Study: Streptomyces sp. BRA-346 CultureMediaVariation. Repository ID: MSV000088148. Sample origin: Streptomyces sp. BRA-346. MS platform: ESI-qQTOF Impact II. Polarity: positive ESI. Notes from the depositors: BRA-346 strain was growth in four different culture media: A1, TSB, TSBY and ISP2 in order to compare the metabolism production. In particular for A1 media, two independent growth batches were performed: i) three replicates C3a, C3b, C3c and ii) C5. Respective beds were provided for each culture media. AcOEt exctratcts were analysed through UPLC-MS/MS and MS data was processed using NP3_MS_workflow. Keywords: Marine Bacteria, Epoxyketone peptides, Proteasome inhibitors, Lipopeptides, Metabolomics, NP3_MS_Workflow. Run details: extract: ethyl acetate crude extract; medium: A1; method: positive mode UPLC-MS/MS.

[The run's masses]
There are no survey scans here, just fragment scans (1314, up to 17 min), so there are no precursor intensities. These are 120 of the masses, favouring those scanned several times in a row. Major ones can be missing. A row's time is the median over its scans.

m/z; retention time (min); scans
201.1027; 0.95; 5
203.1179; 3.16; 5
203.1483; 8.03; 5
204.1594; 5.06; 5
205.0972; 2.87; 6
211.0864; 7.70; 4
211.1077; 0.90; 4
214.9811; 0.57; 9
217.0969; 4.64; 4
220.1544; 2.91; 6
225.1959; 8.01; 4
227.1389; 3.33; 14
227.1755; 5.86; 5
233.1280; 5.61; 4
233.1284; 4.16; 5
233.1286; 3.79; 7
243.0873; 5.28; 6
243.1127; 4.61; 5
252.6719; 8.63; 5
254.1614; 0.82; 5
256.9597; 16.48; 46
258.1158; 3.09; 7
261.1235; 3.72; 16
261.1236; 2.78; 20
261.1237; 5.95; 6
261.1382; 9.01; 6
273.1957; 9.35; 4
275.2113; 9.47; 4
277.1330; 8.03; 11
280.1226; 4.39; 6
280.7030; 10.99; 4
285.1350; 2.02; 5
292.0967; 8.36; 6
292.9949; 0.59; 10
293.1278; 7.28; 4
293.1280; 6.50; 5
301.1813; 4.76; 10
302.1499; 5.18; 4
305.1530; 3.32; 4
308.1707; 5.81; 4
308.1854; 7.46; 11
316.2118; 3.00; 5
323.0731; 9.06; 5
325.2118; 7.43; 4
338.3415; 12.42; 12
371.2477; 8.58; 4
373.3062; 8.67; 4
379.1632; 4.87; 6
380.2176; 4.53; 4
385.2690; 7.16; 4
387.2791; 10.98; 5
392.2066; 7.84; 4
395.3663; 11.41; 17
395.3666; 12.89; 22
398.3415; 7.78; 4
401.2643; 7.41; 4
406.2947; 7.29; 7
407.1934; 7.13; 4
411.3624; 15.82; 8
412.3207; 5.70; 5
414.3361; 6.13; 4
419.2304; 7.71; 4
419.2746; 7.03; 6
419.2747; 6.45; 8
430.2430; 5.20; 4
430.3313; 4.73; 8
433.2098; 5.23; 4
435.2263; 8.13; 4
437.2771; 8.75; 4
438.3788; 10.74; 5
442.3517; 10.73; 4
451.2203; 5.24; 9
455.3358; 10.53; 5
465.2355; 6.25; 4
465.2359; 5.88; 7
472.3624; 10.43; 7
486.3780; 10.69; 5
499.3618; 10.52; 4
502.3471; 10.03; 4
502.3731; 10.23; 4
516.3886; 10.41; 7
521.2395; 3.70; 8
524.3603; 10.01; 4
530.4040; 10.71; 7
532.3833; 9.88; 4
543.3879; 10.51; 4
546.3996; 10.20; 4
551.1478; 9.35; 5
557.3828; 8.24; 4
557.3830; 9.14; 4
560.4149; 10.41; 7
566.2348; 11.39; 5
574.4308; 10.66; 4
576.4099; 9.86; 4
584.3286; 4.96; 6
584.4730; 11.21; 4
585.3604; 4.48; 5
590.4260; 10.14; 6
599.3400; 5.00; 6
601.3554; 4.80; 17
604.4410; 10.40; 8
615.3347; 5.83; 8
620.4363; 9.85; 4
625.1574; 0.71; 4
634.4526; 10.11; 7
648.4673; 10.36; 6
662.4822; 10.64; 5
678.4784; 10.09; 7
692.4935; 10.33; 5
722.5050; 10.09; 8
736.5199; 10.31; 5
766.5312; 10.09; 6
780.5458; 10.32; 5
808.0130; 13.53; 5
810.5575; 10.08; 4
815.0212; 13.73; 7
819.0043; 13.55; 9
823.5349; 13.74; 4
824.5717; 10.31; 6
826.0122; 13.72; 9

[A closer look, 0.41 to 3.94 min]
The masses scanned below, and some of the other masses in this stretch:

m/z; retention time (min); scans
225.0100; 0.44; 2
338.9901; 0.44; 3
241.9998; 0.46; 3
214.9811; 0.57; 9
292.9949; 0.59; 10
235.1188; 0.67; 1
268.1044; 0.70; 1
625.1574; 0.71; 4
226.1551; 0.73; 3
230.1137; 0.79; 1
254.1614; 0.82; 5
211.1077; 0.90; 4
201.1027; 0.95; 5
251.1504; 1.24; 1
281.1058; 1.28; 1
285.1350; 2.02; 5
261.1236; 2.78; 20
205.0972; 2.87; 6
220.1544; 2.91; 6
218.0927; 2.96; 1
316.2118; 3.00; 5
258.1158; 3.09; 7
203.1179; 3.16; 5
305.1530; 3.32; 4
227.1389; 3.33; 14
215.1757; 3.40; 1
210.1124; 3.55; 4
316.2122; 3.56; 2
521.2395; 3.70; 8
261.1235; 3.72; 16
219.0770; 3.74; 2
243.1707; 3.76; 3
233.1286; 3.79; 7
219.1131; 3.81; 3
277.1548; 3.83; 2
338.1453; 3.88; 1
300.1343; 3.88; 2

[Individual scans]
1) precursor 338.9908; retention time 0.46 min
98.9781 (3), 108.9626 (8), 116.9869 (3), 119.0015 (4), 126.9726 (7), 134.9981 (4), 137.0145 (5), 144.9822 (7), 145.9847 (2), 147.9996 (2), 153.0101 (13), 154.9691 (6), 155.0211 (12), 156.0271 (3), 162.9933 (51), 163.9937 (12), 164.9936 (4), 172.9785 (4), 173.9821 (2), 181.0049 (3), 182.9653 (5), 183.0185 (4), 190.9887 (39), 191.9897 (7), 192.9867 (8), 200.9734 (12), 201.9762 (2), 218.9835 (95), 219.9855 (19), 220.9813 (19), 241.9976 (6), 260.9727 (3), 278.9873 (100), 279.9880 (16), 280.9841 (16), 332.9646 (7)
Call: Likely inorganic or metal-containing ion. Estimated probability 0.80.

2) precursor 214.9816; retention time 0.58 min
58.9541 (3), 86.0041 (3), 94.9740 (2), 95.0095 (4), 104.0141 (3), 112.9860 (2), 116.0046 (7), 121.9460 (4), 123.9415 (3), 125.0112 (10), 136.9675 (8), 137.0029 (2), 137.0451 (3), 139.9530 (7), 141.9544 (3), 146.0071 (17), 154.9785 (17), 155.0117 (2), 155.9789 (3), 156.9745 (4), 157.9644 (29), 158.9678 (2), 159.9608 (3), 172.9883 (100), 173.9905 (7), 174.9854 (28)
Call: Likely inorganic or metal-containing ion. Estimated probability 0.80.

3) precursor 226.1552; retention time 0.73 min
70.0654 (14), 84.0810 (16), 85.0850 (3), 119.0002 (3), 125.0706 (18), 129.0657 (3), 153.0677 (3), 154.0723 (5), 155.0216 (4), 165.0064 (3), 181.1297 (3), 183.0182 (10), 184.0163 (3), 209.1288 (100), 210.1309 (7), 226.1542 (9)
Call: C11H20N3O2+; most likely C11H19N3O2 as [M+H]+. No structure assigned. Estimated probability 0.80. Likely class: Carboxylic acids and derivatives.
Peaks: 70.0654 C4H8N+ | 84.0810 C5H10N+ | 125.0706 C6H9N2O+ | 209.1288 C11H17N2O2+ loss of NH3 | 226.1542 C11H20N3O2+ precursor

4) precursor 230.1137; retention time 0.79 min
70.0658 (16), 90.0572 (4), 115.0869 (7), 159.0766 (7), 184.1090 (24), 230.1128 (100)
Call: Ion formula probably C9H16N3O4+. Estimated probability 0.60. Likely class: Carboxylic acids and derivatives.
Peaks: 70.0658 C4H8N+ | 115.0869 C5H11N2O+ | 159.0766 C6H11N2O3+ loss of C3H5NO | 184.1090 C8H14N3O2+ loss of CH2O2 | 230.1128 C9H16N3O4+ precursor
Structure candidates for C9H15N3O4 [M+H]+, most likely first: 0.20 C=C(NC(=O)C(C)N)C(=O)NC(C)C(=O)O (in silico) | 0.80 not listed

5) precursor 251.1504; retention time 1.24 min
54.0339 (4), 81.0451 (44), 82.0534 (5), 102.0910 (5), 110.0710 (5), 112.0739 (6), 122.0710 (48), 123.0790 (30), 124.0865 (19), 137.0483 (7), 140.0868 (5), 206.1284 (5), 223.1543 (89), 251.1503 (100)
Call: C12H19N4O2+; most likely C12H18N4O2 as [M+H]+. No structure assigned. Estimated probability 0.75. Likely class: Diazines.
Peaks: 54.0339 C3H4N+ | 81.0451 C4H5N2+ | 102.0910 C5H12NO+ | 110.0710 C5H8N3+ | 122.0710 C6H8N3+ | 123.0790 C6H9N3+• | 124.0865 C6H10N3+ | 206.1284 C11H16N3O+ loss of CH3NO | 223.1543 C11H19N4O+ loss of CO | 251.1503 C12H19N4O2+ precursor
Structure candidates for C12H18N4O2 [M+H]+, most likely first: 0.19 CC(=CCCO)N(C=O)Cc1cnc(C)nc1N | 0.09 CCC(=O)C(C)N(C=O)Cc1cnc(C)nc1N (in silico) | 0.72 not listed

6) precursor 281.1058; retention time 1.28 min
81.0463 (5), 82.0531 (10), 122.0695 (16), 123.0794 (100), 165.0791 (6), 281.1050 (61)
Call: Tentatively Cc1ncc(Cn2c(C)c(CCO)sc2=O)c(N)n1 (C12H16N4O2S, [M+H]+). Estimated probability 0.66.
Peaks: 123.0794 C6H9N3+• | 281.1050 C12H17N4O2S+ precursor
Structure candidates for C12H16N4O2S [M+H]+, most likely first: 0.66 Cc1ncc(Cn2c(C)c(CCO)sc2=O)c(N)n1 | 0.34 not listed

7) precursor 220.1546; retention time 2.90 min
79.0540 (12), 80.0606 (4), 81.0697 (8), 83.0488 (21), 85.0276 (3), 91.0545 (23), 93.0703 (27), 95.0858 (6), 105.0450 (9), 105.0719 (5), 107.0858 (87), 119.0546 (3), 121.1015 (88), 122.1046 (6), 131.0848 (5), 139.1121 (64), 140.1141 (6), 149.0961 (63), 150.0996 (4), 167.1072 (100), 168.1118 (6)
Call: Level 3: related to the [M+NH4]+ ion of 2-(6-hydroxyhexyl)-3-methylidenebutanedioic acid, C=C(C(=O)O)C(CCCCCCO)C(=O)O, with -CO (-27.9949 Da). Formula C10H18O4, [M+NH4]+. The link is tentative.
Peaks: 79.0540 C6H7+ | 81.0697 C6H9+ | 83.0488 C5H7O+ | 91.0545 C7H7+ | 93.0703 C7H9+ | 95.0858 C7H11+ | 107.0858 C8H11+ | 121.1015 C9H13+ | 131.0848 C10H11+ | 139.1121 C9H15O+ | 149.0961 C10H13O+ | 167.1072 C10H15O2+ loss of 2 H2O + NH3

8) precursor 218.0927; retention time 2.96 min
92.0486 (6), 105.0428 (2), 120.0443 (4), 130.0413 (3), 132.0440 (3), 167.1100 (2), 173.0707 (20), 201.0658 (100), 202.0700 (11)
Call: C11H12N3O2+; most likely C11H11N3O2 as [M+H]+. No structure assigned. Estimated probability 0.88.
Peaks: 92.0486 C6H6N+ | 173.0707 C10H9N2O+ loss of CH3NO | 201.0658 C11H9N2O2+ loss of NH3
Structure candidates for C11H11N3O2 [M+H]+, most likely first: 0.19 3-(4-oxo-3H-quinazolin-2-yl)propanamide, NC(=O)CCc1nc2ccccc2c(=O)[nH]1 | 0.81 not listed

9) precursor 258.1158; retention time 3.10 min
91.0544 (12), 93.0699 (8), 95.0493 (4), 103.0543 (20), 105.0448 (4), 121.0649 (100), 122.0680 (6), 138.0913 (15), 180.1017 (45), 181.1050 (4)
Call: The ion is C12H20NO3S+. Estimated probability 0.96.
Peaks: 91.0544 C7H7+ | 93.0699 C7H9+ | 103.0543 C8H7+ | 121.0649 C8H9O+ | 138.0913 C8H12NO+ | 180.1017 C10H14NO2+ loss of C2H6OS

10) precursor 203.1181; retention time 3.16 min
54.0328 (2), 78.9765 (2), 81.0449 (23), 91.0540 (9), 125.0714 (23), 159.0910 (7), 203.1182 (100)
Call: C12H15N2O+; most likely C12H14N2O as [M+H]+. No structure assigned. Estimated probability 0.98.
Peaks: 54.0328 C3H4N+ | 81.0449 C4H5N2+ | 91.0540 C7H7+ | 125.0714 C6H9N2O+ loss of C6H6 | 159.0910 C10H11N2+ loss of C2H4O | 203.1182 C12H15N2O+ precursor

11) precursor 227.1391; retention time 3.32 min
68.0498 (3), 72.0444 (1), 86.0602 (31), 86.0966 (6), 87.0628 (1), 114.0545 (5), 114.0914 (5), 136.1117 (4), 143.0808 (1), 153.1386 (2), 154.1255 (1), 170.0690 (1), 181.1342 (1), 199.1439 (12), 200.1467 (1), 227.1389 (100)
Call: C11H18N2O3, seen as [M+H]+. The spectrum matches cyclo(L-Leu-L-4-Hyp), CC(C)CC1NC(=O)C2CC(O)CN2C1=O (MSI level 2). No standard was run, so an isomer is possible. Belongs to Organic acids and derivatives > Carboxylic acids and derivatives.
Peaks: 68.0498 C4H6N+ | 72.0444 C3H6NO+ | 86.0602 C4H8NO+ | 86.0966 C5H12N+ | 114.0545 C5H8NO2+ | 114.0914 C6H12NO+ | 136.1117 C9H14N+ loss of C2H5NO3 | 143.0808 C6H11N2O2+ loss of C5H8O | 153.1386 C9H17N2+ loss of C2H2O3 | 181.1342 C10H17N2O+ loss of CH2O2 | 199.1439 C10H19N2O2+ loss of CO | 227.1389 C11H19N2O3+ precursor

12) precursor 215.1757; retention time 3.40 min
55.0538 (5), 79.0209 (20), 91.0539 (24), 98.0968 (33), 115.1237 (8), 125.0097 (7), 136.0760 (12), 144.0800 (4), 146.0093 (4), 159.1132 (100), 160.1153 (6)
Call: C11H23N2O2+; most likely C11H22N2O2 as [M+H]+. No structure assigned. Estimated probability 0.99.
Peaks: 55.0538 C4H7+ | 91.0539 C7H7+ | 98.0968 C6H12N+ | 115.1237 C6H15N2+ | 159.1132 C7H15N2O2+ loss of C4H8

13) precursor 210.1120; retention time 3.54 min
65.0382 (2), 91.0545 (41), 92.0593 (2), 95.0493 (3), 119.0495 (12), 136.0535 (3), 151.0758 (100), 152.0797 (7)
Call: C11H15NO3, [M+H]+, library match (level 2). SMILES O=C(C)NCCc1ccc(O)c(OC)c1.
Peaks: 91.0545 C7H7+ benzyl/tropylium | 95.0493 C6H7O+ | 119.0495 C8H7O+ loss of C3H9NO2 | 151.0758 C9H11O2+ (piece *CCc1ccc(O)c(OC)c1)

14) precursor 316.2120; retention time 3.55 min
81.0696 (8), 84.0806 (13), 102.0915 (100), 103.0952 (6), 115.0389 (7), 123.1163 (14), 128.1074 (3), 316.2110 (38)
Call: C16H30NO5+; most likely C16H29NO5 as [M+H]+. No structure assigned. Estimated probability 0.91. Likely class: Fatty Acyls.
Peaks: 81.0696 C6H9+ | 84.0806 C5H10N+ | 102.0915 C5H12NO+ | 115.0389 C5H7O3+ | 123.1163 C9H15+ | 316.2110 C16H30NO5+ precursor
Structure candidates for C16H29NO5 [M+H]+, most likely first: 0.11 COC(=O)CCC(=O)OCCN1C(C)(C)CC(O)CC1(C)C | 0.03 CC1(C)CC(OC(=O)CCCC(=O)O)CC(C)(C)N1CCO (in silico) | 0.03 COC(=O)CCC(=O)OC1CC(C)(C)N(CCO)C(C)(C)C1 (in silico) | 0.83 not listed

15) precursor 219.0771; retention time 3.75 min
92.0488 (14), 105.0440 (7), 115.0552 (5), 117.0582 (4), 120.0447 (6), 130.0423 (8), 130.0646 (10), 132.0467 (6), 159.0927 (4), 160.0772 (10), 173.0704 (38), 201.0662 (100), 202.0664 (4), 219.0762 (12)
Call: Level 4: C11H10N2O3 | [M+H]+.
Peaks: 92.0488 C6H6N+ | 105.0440 C6H5N2+ | 115.0552 C9H7+ | 120.0447 C7H6NO+ loss of C4H5NO2 | 130.0646 C9H8N+ loss of C2H3NO3 | 173.0704 C10H9N2O+ loss of CH2O2 | 201.0662 C11H9N2O2+ loss of H2O | 219.0762 C11H11N2O3+ precursor

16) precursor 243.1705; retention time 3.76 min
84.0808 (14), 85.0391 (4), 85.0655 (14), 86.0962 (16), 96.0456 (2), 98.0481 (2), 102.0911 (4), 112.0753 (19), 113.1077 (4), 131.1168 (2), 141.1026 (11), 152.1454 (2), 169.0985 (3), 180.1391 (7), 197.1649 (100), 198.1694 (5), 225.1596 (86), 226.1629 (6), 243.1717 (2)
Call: C12H23N2O3+; most likely C12H22N2O3 as [M+H]+. No structure assigned. Estimated probability 0.99. Likely class: Carboxylic acids and derivatives.
Peaks: 84.0808 C5H10N+ | 85.0391 C3H5N2O+ | 85.0655 C5H9O+ | 86.0962 C5H12N+ | 102.0911 C5H12NO+ | 112.0753 C6H10NO+ | 141.1026 C7H13N2O+ | 180.1391 C11H18NO+ loss of CH5NO2 | 197.1649 C11H21N2O+ loss of CH2O2 | 225.1596 C12H21N2O2+ loss of H2O | 243.1717 C12H23N2O3+ precursor

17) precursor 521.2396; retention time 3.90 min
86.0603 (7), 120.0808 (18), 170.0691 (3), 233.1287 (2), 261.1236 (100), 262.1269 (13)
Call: The ion is C28H33N4O6+. Estimated probability 1.00. Likely class: Carboxylic acids and derivatives.
Peaks: 86.0603 C4H8NO+ | 120.0808 C8H10N+ | 261.1236 C14H17N2O3+

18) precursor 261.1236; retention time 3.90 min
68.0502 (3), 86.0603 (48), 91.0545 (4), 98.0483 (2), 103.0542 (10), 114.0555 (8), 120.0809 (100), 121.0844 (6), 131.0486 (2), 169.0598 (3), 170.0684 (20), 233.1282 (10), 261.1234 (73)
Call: The ion is C14H17N2O3+. Estimated probability 1.00. Likely class: Carboxylic acids and derivatives.
Peaks: 86.0603 C4H8NO+ | 103.0542 C8H7+ | 114.0555 C5H8NO2+ | 120.0809 C8H10N+ | 170.0684 C7H10N2O3+• | 233.1282 C13H17N2O2+ loss of CO | 261.1234 C14H17N2O3+ precursor

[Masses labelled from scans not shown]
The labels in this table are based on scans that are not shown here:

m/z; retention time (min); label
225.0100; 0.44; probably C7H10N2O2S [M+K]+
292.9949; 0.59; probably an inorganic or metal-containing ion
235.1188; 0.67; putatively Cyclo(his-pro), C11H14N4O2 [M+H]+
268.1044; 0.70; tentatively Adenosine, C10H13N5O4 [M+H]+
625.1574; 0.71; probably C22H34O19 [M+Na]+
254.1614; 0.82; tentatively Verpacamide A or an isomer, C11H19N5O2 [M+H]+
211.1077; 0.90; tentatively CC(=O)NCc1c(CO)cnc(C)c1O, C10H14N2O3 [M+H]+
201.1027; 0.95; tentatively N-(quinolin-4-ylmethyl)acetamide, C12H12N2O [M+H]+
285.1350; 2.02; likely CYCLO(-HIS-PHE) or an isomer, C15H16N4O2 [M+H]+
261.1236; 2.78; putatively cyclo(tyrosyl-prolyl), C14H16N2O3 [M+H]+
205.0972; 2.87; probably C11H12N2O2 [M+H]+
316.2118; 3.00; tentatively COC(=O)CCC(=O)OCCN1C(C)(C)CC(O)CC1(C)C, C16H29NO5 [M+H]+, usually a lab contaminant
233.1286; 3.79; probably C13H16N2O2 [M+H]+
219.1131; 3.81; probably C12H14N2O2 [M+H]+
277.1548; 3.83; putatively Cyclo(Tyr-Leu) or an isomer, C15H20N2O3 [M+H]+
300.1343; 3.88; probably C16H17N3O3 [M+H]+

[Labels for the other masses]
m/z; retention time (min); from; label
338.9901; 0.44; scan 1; probably an inorganic or metal-containing ion
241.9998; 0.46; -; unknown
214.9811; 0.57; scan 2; probably an inorganic or metal-containing ion
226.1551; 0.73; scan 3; probably C11H19N3O2 [M+H]+
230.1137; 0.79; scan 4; tentatively C9H16N3O4+
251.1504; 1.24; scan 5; probably C12H18N4O2 [M+H]+
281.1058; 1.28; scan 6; tentatively Cc1ncc(Cn2c(C)c(CCO)sc2=O)c(N)n1, C12H16N4O2S [M+H]+
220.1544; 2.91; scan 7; probably C10H18O4 [M+NH4]+
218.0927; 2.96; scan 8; probably C11H11N3O2 [M+H]+
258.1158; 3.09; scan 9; C12H20NO3S+
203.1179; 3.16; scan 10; probably C12H14N2O [M+H]+
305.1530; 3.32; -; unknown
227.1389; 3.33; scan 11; putatively cyclo(L-Leu-L-4-Hyp) or an isomer, C11H18N2O3 [M+H]+
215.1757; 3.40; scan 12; probably C11H22N2O2 [M+H]+
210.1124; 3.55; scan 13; putatively COc1cc(CCNC(C)=O)ccc1O, C11H15NO3 [M+H]+
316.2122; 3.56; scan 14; probably C16H29NO5 [M+H]+
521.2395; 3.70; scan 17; C28H33N4O6+
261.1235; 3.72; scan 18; C14H17N2O3+
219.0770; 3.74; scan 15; probably C11H10N2O3 [M+H]+
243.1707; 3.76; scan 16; probably C12H22N2O3 [M+H]+
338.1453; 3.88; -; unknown